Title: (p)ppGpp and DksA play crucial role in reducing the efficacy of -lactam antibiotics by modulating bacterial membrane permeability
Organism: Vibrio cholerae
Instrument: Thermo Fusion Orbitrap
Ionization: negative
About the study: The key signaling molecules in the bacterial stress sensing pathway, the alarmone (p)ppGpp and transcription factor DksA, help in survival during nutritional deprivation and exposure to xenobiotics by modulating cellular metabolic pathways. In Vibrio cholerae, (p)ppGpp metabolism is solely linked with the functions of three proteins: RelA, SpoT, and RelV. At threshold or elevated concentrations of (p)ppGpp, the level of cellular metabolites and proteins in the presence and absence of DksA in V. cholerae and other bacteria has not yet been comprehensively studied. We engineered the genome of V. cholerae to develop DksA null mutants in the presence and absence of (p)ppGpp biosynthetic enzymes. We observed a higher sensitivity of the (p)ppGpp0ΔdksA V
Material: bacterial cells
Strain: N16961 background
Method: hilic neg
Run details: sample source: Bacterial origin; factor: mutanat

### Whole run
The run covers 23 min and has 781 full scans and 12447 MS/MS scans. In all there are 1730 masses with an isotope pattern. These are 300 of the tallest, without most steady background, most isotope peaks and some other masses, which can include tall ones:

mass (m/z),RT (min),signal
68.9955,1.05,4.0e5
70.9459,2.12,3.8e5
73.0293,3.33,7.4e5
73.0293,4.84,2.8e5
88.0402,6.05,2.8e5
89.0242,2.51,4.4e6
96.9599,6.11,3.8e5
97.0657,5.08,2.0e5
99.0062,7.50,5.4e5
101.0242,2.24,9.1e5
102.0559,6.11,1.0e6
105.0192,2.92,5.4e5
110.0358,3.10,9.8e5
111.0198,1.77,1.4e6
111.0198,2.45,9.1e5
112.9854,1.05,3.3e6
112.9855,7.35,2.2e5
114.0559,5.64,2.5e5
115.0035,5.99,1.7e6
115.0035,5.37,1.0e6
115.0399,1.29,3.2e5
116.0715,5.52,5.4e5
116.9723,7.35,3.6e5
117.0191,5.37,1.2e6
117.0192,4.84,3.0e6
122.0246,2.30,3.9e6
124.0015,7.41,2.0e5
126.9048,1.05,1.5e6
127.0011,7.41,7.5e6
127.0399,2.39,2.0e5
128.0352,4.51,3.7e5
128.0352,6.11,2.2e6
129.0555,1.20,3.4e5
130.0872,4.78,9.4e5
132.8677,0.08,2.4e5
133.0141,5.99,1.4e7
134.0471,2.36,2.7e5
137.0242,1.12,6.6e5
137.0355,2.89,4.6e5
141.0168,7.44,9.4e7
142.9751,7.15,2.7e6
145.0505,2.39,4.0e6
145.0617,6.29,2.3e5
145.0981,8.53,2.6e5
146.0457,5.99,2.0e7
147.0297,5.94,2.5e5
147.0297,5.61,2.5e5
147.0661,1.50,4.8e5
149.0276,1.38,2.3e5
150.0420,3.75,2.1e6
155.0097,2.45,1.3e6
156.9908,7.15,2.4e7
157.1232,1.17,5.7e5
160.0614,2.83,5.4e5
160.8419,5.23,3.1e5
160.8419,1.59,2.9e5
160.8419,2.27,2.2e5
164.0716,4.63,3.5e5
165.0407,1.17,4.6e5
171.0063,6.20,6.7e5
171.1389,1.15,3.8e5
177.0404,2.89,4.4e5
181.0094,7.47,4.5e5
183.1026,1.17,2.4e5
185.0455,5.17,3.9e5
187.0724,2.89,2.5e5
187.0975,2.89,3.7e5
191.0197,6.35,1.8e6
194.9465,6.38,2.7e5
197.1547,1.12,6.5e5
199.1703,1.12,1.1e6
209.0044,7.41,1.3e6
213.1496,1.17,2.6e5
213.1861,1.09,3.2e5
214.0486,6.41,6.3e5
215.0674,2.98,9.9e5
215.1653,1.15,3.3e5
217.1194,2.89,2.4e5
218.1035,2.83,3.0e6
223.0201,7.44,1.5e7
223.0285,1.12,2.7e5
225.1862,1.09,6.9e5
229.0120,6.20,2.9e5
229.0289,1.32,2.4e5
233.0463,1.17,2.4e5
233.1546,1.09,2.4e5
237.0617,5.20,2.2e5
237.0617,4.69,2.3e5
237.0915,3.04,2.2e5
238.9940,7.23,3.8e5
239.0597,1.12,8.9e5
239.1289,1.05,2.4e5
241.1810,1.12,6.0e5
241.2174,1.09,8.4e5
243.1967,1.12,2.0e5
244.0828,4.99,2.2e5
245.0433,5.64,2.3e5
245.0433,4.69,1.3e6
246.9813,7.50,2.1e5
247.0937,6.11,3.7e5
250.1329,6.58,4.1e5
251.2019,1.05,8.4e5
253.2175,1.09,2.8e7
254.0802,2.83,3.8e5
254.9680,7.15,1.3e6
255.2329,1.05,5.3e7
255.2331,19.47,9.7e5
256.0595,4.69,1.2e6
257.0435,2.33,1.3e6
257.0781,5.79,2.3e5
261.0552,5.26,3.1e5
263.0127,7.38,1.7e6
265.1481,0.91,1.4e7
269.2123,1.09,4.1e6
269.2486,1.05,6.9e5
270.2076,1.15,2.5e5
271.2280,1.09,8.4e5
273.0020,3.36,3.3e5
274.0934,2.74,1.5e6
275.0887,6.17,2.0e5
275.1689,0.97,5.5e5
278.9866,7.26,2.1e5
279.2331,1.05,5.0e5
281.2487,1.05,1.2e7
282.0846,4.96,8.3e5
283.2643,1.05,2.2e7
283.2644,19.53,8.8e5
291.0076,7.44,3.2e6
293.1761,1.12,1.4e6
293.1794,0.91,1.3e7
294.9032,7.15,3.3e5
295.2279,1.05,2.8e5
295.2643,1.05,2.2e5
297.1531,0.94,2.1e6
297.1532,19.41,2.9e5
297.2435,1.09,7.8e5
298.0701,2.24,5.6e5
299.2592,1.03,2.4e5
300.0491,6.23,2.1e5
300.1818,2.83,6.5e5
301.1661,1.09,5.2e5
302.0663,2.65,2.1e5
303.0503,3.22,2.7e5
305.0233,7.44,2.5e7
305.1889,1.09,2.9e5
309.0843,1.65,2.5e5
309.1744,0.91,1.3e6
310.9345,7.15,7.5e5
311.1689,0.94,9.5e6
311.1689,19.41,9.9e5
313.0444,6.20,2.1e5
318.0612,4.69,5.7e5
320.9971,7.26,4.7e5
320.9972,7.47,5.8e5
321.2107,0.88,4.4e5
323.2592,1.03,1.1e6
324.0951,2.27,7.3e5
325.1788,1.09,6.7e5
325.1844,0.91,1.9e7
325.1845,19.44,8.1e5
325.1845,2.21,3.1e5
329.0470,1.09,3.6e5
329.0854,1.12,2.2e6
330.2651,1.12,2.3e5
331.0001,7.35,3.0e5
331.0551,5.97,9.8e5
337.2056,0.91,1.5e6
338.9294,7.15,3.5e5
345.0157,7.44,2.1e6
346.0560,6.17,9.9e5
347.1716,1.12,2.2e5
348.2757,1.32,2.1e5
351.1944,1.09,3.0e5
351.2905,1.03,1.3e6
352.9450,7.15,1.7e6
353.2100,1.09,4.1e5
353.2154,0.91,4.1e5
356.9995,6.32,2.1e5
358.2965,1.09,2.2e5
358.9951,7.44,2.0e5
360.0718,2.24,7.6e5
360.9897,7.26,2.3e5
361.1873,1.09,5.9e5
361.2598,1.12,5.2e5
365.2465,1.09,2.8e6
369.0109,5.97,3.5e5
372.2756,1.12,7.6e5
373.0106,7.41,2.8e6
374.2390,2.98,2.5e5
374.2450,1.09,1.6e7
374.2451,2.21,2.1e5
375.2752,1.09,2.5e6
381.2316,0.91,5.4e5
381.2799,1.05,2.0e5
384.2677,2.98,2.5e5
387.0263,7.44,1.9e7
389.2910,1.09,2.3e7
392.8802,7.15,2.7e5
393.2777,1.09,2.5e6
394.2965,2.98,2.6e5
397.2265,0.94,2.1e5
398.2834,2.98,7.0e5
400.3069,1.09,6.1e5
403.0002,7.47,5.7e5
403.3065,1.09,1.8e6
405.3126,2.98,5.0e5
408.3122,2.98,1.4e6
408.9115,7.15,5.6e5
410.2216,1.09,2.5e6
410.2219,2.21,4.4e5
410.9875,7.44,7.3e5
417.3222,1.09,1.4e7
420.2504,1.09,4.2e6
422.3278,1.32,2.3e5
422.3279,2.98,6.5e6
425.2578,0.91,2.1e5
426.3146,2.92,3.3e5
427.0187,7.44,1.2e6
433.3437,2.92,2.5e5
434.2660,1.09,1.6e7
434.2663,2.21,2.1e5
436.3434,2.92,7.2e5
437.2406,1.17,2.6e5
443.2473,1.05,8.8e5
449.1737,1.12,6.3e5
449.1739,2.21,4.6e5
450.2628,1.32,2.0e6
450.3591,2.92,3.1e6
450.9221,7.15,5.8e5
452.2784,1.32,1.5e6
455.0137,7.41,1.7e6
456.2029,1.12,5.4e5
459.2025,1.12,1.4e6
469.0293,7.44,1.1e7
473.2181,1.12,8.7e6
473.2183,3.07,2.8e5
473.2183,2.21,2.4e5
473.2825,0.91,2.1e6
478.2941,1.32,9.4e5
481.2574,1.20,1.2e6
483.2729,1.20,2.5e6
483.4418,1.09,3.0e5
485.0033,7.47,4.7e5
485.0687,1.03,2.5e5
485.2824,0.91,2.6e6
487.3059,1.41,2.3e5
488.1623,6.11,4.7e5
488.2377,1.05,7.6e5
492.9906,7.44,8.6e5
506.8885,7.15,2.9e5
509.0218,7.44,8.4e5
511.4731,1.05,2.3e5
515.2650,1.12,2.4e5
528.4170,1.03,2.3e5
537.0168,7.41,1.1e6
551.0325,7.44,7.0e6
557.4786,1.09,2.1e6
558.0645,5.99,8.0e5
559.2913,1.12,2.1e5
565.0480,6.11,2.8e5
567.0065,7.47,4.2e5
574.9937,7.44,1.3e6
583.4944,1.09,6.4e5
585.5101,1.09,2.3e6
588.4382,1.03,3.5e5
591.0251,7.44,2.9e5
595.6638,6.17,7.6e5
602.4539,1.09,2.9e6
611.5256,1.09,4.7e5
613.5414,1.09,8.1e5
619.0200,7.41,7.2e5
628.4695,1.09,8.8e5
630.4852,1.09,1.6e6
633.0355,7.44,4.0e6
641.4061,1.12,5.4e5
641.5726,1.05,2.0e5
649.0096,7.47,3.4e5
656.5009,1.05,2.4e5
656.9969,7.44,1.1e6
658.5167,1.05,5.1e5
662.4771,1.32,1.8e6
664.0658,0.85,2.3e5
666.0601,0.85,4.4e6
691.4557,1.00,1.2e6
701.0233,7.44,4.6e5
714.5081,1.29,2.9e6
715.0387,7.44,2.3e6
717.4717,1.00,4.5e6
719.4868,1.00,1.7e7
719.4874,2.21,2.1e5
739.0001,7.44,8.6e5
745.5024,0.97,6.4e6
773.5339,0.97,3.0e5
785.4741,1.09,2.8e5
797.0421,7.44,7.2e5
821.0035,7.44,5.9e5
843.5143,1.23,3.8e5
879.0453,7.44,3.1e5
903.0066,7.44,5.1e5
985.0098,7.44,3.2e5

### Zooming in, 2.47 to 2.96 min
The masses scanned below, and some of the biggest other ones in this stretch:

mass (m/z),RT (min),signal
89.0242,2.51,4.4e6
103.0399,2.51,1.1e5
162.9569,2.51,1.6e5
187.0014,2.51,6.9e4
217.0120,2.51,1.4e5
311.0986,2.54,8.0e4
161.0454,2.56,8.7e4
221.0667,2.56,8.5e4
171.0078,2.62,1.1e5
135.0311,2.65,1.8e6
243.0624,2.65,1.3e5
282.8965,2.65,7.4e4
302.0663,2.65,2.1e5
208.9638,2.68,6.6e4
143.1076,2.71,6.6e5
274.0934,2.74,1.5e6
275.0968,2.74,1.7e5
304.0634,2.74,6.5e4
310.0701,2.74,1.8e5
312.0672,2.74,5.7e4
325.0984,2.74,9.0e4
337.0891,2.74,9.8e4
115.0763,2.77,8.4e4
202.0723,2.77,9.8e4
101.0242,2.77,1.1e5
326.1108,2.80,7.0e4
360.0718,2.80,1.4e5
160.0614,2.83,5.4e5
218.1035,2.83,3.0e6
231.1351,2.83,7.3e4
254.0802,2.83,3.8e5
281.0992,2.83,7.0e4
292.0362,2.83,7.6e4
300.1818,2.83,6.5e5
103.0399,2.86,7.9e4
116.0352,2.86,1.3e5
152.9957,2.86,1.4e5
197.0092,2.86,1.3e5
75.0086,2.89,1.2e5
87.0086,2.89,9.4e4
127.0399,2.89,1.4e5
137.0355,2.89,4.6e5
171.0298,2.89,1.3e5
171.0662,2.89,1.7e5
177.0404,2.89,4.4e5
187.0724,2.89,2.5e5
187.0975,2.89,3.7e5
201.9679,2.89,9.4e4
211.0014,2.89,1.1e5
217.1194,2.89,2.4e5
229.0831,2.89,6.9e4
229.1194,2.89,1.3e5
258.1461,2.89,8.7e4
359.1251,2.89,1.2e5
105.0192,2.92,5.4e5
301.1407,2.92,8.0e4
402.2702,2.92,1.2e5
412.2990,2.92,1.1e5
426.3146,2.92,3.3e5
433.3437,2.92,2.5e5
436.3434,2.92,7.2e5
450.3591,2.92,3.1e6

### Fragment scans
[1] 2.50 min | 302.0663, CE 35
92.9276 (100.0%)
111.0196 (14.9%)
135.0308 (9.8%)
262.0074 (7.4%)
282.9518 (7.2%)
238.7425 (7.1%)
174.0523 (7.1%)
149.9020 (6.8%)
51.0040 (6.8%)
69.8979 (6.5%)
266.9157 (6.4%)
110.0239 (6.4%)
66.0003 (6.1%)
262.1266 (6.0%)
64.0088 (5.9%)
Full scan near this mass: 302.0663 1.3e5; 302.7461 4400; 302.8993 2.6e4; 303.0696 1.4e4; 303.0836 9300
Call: Ion formula probably C10H13ClN5O4-. This ion alone may not settle the call. Some main peaks are unassigned, so the spectrum may be mixed.

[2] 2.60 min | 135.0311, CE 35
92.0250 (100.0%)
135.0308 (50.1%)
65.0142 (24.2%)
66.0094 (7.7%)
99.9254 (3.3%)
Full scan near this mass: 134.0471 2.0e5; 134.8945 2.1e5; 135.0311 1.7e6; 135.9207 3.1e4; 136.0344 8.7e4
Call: The ion is C5H3N4O-. Likely class: Imidazopyrimidines.
Annotated peaks: 135.0308 = C5H3N4O- (precursor); 92.0250 = C4H2N3-; 65.0142 = C3HN2-

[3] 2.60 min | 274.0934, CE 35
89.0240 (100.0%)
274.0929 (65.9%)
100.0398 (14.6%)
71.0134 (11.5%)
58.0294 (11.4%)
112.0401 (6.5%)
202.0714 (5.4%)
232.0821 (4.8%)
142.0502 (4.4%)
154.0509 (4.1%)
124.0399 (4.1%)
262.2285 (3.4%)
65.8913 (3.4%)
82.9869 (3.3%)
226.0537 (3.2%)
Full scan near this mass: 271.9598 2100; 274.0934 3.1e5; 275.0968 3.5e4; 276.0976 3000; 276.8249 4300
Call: Likely formula C11H17NO7 ([M-H]-, ion C11H16NO7-).
Candidates for C11H17NO7 [M-H]-, with the chance of each: CC(O)=NC1C2OCC(O2)C(O)C1OC(C)C(=O)O 0.43; CC(=O)NC1C2COC(O2)C(O)C1OC(C)C(=O)O 0.06; something else 0.51
Annotated peaks: 274.0929 = C11H16NO7- (precursor); 232.0821 = C9H14NO6-; 202.0714 = C8H12NO5-; 154.0509 = C7H8NO3-; 142.0502 = C6H8NO3-; 124.0399 = C6H6NO2-; 112.0401 = C5H6NO2-; 100.0398 = C4H6NO2-; 89.0240 = C3H5O3-; 71.0134 = C3H3O2-; 58.0294 = C2H4NO-

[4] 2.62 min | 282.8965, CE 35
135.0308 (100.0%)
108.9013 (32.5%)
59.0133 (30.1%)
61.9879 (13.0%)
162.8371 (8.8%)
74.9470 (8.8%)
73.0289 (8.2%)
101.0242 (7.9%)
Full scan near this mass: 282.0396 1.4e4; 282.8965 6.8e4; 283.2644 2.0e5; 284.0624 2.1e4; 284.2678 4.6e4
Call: No annotation. The spectrum may be mixed.

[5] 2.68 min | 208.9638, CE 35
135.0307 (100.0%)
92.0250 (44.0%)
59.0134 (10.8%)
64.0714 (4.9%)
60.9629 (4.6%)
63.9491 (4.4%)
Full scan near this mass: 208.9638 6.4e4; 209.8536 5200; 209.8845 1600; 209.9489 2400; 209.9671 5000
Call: No annotation.

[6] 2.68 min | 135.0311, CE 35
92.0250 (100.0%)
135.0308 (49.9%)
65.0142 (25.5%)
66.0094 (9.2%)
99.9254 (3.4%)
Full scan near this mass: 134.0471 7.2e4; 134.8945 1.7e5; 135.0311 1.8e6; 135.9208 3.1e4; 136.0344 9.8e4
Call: The ion is C5H3N4O-. Likely class: Imidazopyrimidines.
Annotated peaks: 135.0308 = C5H3N4O- (precursor); 92.0250 = C4H2N3-; 65.0142 = C3HN2-

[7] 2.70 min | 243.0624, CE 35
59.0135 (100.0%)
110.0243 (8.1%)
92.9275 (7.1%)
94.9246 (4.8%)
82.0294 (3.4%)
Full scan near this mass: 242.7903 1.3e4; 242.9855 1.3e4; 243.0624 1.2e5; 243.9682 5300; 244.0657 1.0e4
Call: The ion is C9H11N2O6-.
Annotated peaks: 110.0243 = C5H4NO2-; 59.0135 = C2H3O2-

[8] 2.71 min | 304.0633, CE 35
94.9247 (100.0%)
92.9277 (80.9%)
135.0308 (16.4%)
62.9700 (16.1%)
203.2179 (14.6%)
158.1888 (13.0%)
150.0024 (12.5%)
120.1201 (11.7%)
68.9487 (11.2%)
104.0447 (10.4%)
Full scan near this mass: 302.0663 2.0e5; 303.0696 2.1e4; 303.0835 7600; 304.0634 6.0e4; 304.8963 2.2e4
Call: Likely inorganic or metal-containing ion. This scan alone may not settle the call.

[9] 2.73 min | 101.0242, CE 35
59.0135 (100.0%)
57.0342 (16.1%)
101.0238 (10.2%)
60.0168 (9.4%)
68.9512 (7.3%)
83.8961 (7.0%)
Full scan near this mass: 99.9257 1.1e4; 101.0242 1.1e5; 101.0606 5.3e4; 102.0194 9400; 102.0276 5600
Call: The ion is C4H5O3-.
Annotated peaks: 101.0238 = C4H5O3- (precursor); 59.0135 = C2H3O2-; 57.0342 = C3H5O-

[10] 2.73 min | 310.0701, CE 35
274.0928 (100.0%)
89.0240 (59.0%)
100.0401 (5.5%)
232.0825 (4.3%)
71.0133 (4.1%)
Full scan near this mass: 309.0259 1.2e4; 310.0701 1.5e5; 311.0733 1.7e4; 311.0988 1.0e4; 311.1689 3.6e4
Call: Comes out with scan 3, and together they fit one molecule, C11H17NO7, as [M-H]- there and [M+Cl]- here. The ion is then C11H17ClNO7-.
Candidates for C11H17NO7 [M+Cl]-, with the chance of each: CC(O)=NC1C2OCC(O2)C(O)C1OC(C)C(=O)O 0.48; CC(=O)NC1C2COC(O2)C(O)C1OC(C)C(=O)O 0.03; something else 0.49
Annotated peaks: 274.0928 = C11H16NO7-; 232.0825 = C9H14NO6-; 100.0401 = C4H6NO2-; 89.0240 = C3H5O3-; 71.0133 = C3H3O2-

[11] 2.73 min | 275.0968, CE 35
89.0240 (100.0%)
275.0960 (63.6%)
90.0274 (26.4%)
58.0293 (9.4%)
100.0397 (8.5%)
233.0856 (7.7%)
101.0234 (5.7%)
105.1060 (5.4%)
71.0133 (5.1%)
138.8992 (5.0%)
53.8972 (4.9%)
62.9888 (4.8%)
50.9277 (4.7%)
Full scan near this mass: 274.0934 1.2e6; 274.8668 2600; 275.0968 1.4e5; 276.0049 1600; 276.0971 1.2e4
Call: Likely formula C11H17NO7 ([M-H]-, ion C11H16NO7-). What was isolated is the M+1 isotope of that ion.

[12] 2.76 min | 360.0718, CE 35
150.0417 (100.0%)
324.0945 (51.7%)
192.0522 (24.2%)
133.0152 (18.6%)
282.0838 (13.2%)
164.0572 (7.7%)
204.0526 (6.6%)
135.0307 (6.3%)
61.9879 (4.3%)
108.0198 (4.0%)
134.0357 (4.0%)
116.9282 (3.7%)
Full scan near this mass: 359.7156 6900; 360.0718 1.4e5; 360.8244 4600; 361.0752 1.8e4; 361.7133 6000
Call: Likely formula C12H15N5O6 ([M+Cl]-, ion C12H15ClN5O6-). Likely class: Purine nucleosides.
Candidates for C12H15N5O6 [M+Cl]-, with the chance of each: CC(=O)OCC1OC(n2cnc3c(=O)[nH]c(N)nc32)C(O)C1O 0.18; CC(=O)Nc1nc2c(ncn2C2OC(CO)C(O)C2O)c(=O)[nH]1 0.06; something else 0.76
Annotated peaks: 324.0945 = C12H14N5O6-; 282.0838 = C10H12N5O5-; 204.0526 = C8H6N5O2-; 192.0522 = C7H6N5O2-; 164.0572 = C6H6N5O-; 150.0417 = C5H4N5O-; 135.0307 = C5H3N4O-; 108.0198 = C4H2N3O-

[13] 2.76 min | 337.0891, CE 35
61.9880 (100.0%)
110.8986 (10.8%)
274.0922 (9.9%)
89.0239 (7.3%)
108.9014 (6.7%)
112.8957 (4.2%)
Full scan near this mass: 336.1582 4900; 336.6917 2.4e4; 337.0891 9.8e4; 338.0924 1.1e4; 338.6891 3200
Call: Comes out with scan 3, and the two masses fit one molecule, C11H17NO7, as [M-H]- there and [M+NO3]- here. Going by this scan only: Ranked ion formulas (unconfirmed): C11H17N2O10- 0.77.

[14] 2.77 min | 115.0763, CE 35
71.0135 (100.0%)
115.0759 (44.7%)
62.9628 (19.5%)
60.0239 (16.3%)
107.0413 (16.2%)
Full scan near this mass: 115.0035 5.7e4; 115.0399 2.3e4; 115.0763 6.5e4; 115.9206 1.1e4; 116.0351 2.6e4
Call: The ion is C6H11O2-. This scan alone may not settle the call. The spectrum may be mixed.
Annotated peaks: 115.0759 = C6H11O2- (precursor); 71.0135 = C3H3O2-

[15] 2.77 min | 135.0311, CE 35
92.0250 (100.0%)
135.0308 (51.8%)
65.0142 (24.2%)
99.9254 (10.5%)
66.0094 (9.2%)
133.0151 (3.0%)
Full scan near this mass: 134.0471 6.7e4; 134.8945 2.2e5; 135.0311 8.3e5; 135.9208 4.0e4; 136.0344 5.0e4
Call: The ion is C5H3N4O-. Likely class: Imidazopyrimidines.
Annotated peaks: 135.0308 = C5H3N4O- (precursor); 92.0250 = C4H2N3-; 65.0142 = C3HN2-

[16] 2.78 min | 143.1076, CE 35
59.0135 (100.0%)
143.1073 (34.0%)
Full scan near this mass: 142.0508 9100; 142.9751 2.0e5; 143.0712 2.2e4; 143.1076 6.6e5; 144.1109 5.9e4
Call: Likely formula C8H16O2 ([M-H]-, ion C8H15O2-). This scan alone may not settle the call.
Candidates for C8H16O2 [M-H]-, with the chance of each: Hexyl acetate, CCCCCCOC(C)=O 0.22; something else 0.78
Annotated peaks: 143.1073 = C8H15O2- (precursor); 59.0135 = C2H3O2-

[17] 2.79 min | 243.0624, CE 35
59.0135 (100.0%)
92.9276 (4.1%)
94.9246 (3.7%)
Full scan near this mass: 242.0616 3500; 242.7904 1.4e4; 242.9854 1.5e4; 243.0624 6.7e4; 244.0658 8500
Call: Likely formula C9H12N2O6 ([M-H]-, ion C9H11N2O6-).
Candidates for C9H12N2O6 [M-H]-, with the chance of each: Pseudouridine, O=c1[nH]cc(C2OC(CO)C(O)C2O)c(=O)[nH]1 0.35; O=c1cc(C2OC(CO)C(O)C2O)[nH]c(=O)[nH]1 0.04; something else 0.61
Annotated peaks: 59.0135 = C2H3O2-

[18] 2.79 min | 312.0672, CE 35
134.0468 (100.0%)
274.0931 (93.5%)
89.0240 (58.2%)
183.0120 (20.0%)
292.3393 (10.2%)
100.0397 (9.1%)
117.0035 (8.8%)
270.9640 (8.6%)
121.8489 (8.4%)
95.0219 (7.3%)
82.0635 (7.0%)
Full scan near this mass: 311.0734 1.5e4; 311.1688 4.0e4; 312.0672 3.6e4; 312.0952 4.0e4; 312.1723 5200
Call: Likely formula C11H17NO7 ([M+Cl]-, ion C11H17ClNO7-). What was isolated is the M+2 isotope of that ion. The spectrum may be mixed.

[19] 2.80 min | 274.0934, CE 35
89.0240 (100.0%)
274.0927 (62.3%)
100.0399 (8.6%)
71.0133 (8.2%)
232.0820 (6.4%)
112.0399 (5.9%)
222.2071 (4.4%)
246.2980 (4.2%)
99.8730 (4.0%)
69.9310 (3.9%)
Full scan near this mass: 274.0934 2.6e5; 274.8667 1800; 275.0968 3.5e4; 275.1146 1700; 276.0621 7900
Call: The ion is C11H16NO7-.
Annotated peaks: 274.0927 = C11H16NO7- (precursor); 232.0820 = C9H14NO6-; 112.0399 = C5H6NO2-; 100.0399 = C4H6NO2-; 89.0240 = C3H5O3-; 71.0133 = C3H3O2-

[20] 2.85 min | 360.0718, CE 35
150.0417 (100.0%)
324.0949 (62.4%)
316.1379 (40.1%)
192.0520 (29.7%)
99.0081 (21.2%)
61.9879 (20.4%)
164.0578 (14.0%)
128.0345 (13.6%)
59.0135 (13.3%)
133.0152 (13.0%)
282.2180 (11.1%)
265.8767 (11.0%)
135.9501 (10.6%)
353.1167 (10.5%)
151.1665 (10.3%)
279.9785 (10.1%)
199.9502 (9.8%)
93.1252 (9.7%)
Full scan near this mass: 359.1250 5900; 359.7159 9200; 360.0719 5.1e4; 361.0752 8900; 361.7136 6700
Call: The ion is C12H15ClN5O6-. Likely class: Purine nucleosides.
Annotated peaks: 324.0949 = C12H14N5O6-; 192.0520 = C7H6N5O2-; 164.0578 = C6H6N5O-; 150.0417 = C5H4N5O-; 128.0345 = C5H6NO3-; 99.0081 = C4H3O3-; 59.0135 = C2H3O2-

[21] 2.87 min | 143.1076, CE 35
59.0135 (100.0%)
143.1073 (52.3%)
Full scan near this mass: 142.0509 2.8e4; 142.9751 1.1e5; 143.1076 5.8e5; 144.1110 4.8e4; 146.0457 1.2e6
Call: The ion is C8H15O2-.
Annotated peaks: 143.1073 = C8H15O2- (precursor); 59.0135 = C2H3O2-

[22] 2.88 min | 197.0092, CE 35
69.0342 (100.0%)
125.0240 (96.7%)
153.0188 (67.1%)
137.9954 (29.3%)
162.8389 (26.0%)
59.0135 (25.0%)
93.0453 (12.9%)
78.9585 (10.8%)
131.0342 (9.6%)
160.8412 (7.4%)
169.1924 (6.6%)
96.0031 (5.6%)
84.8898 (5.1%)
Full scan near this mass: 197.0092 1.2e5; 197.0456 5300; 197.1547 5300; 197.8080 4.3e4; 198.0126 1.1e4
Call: Likely formula C8H6O6 ([M-H]-, ion C8H5O6-).
Annotated peaks: 153.0188 = C7H5O4-; 125.0240 = C6H5O3-

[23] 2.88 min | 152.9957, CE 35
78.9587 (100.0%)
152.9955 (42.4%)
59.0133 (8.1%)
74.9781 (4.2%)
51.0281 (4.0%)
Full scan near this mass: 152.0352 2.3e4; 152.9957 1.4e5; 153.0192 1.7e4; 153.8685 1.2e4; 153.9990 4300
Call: The ion is C3H6O5P-.
Annotated peaks: 152.9955 = C3H6O5P- (precursor); 78.9587 = O3P-; 59.0133 = C2H3O2-

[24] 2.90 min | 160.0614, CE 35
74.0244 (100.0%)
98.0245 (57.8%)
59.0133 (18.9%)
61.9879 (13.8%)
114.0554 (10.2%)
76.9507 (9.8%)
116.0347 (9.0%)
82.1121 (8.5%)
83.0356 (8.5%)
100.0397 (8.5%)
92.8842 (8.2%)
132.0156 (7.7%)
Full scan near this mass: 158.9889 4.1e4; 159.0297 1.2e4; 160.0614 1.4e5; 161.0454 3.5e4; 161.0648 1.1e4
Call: The ion is C6H10NO4-. Likely class: Carboxylic acids and derivatives.
Annotated peaks: 116.0347 = C4H6NO3-; 114.0554 = C5H8NO2-; 100.0397 = C4H6NO2-; 98.0245 = C4H4NO2-; 74.0244 = C2H4NO2-; 59.0133 = C2H3O2-

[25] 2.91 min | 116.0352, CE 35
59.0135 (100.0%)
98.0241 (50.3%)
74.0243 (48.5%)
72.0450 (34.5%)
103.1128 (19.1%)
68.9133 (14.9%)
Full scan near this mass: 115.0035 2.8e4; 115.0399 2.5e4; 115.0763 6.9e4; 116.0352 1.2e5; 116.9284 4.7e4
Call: The ion is C4H6NO3-.
Annotated peaks: 98.0241 = C4H4NO2-; 74.0243 = C2H4NO2-; 72.0450 = C3H6NO-; 59.0135 = C2H3O2-

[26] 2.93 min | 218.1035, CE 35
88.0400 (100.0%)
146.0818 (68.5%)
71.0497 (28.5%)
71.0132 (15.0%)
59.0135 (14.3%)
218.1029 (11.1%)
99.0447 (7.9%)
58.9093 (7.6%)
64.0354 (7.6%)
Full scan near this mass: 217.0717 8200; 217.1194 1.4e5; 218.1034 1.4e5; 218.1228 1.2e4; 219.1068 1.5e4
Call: Level 2: pantothenic acid | C9H17NO5 | [M-H]- | CC(C)(CO)C(O)C(=O)NCCC(=O)O. Compound class: Organooxygen compounds.
Annotated peaks: 218.1029 = C9H16NO5- (precursor); 146.0818 = C6H12NO3-; 99.0447 = C5H7O2-; 88.0400 = C3H6NO2-; 71.0497 = C4H7O-; 71.0132 = C3H3O2-; 59.0135 = C2H3O2- acetate or sugar cross-ring ion

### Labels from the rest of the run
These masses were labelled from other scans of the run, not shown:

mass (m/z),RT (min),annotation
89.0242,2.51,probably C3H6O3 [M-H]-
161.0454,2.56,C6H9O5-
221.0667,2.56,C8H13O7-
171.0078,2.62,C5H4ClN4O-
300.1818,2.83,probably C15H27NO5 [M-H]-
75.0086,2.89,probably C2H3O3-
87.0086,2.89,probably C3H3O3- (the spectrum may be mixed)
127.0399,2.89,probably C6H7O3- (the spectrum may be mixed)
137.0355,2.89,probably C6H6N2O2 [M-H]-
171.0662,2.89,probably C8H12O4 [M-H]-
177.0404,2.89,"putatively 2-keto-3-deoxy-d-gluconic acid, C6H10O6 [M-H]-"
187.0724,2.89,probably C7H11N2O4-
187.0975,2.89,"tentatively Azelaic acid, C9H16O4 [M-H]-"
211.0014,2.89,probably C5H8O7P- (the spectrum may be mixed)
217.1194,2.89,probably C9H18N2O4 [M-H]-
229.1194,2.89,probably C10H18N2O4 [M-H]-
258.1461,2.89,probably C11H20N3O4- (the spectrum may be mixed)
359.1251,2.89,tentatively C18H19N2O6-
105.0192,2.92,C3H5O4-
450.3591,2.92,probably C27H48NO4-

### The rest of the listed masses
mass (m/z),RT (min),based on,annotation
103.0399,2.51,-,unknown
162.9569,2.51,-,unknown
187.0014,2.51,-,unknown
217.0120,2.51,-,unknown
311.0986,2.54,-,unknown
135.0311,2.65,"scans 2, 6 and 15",C5H3N4O-
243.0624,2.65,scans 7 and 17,probably C9H12N2O6 [M-H]-
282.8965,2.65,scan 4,unknown
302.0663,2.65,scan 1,tentatively C10H13ClN5O4- (the spectrum may be mixed)
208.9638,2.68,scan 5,unknown
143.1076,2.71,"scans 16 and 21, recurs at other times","probably C8H16O2 [M-H]- (perhaps background, or a peak's tail)"
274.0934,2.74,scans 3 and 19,probably C11H17NO7 [M-H]-
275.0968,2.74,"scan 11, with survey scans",probably an isotope peak of 274.0934
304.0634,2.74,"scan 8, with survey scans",probably an isotope peak of 302.0663
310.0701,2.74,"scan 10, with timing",probably [M+Cl]- of the molecule that gives 274.0934 (C11H17NO7)
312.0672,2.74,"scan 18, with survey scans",probably an isotope peak of 310.0701
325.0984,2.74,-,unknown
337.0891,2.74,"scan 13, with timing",probably [M+NO3]- of the molecule that gives 274.0934 (C11H17NO7)
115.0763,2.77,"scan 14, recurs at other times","probably C6H11O2- (the spectrum may be mixed) (perhaps background, or a peak's tail)"
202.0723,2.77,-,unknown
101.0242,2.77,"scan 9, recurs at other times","C4H5O3- (perhaps background, or a peak's tail)"
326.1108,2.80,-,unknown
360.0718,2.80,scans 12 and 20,probably C12H15N5O6 [M+Cl]-
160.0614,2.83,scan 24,C6H10NO4-
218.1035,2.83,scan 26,"putatively pantothenic acid, C9H17NO5 [M-H]-"
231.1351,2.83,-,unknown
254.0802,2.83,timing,probably [M+Cl]- of the molecule that gives 218.1035 (putatively pantothenic acid)
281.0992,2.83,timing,probably [M+NO3]- of the molecule that gives 218.1035 (putatively pantothenic acid)
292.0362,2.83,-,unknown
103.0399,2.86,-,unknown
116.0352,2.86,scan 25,C4H6NO3-
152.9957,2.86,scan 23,C3H6O5P-
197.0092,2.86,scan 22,probably C8H6O6 [M-H]-
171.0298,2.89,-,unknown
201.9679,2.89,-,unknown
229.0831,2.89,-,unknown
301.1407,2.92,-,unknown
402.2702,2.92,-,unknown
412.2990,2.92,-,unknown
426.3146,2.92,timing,probably [M+Cl]- of the molecule that gives 450.3591 (C25H45NO2)
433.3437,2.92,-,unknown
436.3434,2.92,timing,probably [M+HCOO]- of the molecule that gives 450.3591 (C25H45NO2)

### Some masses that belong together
- At 2.74 min, 3 masses probably come from one molecule, C11H17NO7: 274.0934 [M-H]-, 310.0701 [M+Cl]- and 337.0891 [M+NO3]-.
- At 2.83 min, 3 masses probably come from one molecule, putatively pantothenic acid (C9H17NO5): 218.1035 [M-H]-, 254.0802 [M+Cl]- and 281.0992 [M+NO3]-.
- At 2.92 min, 3 masses probably come from one molecule, C25H45NO2: 450.3591 [M+CH3COO]-, 436.3434 [M+HCOO]- and 426.3146 [M+Cl]-.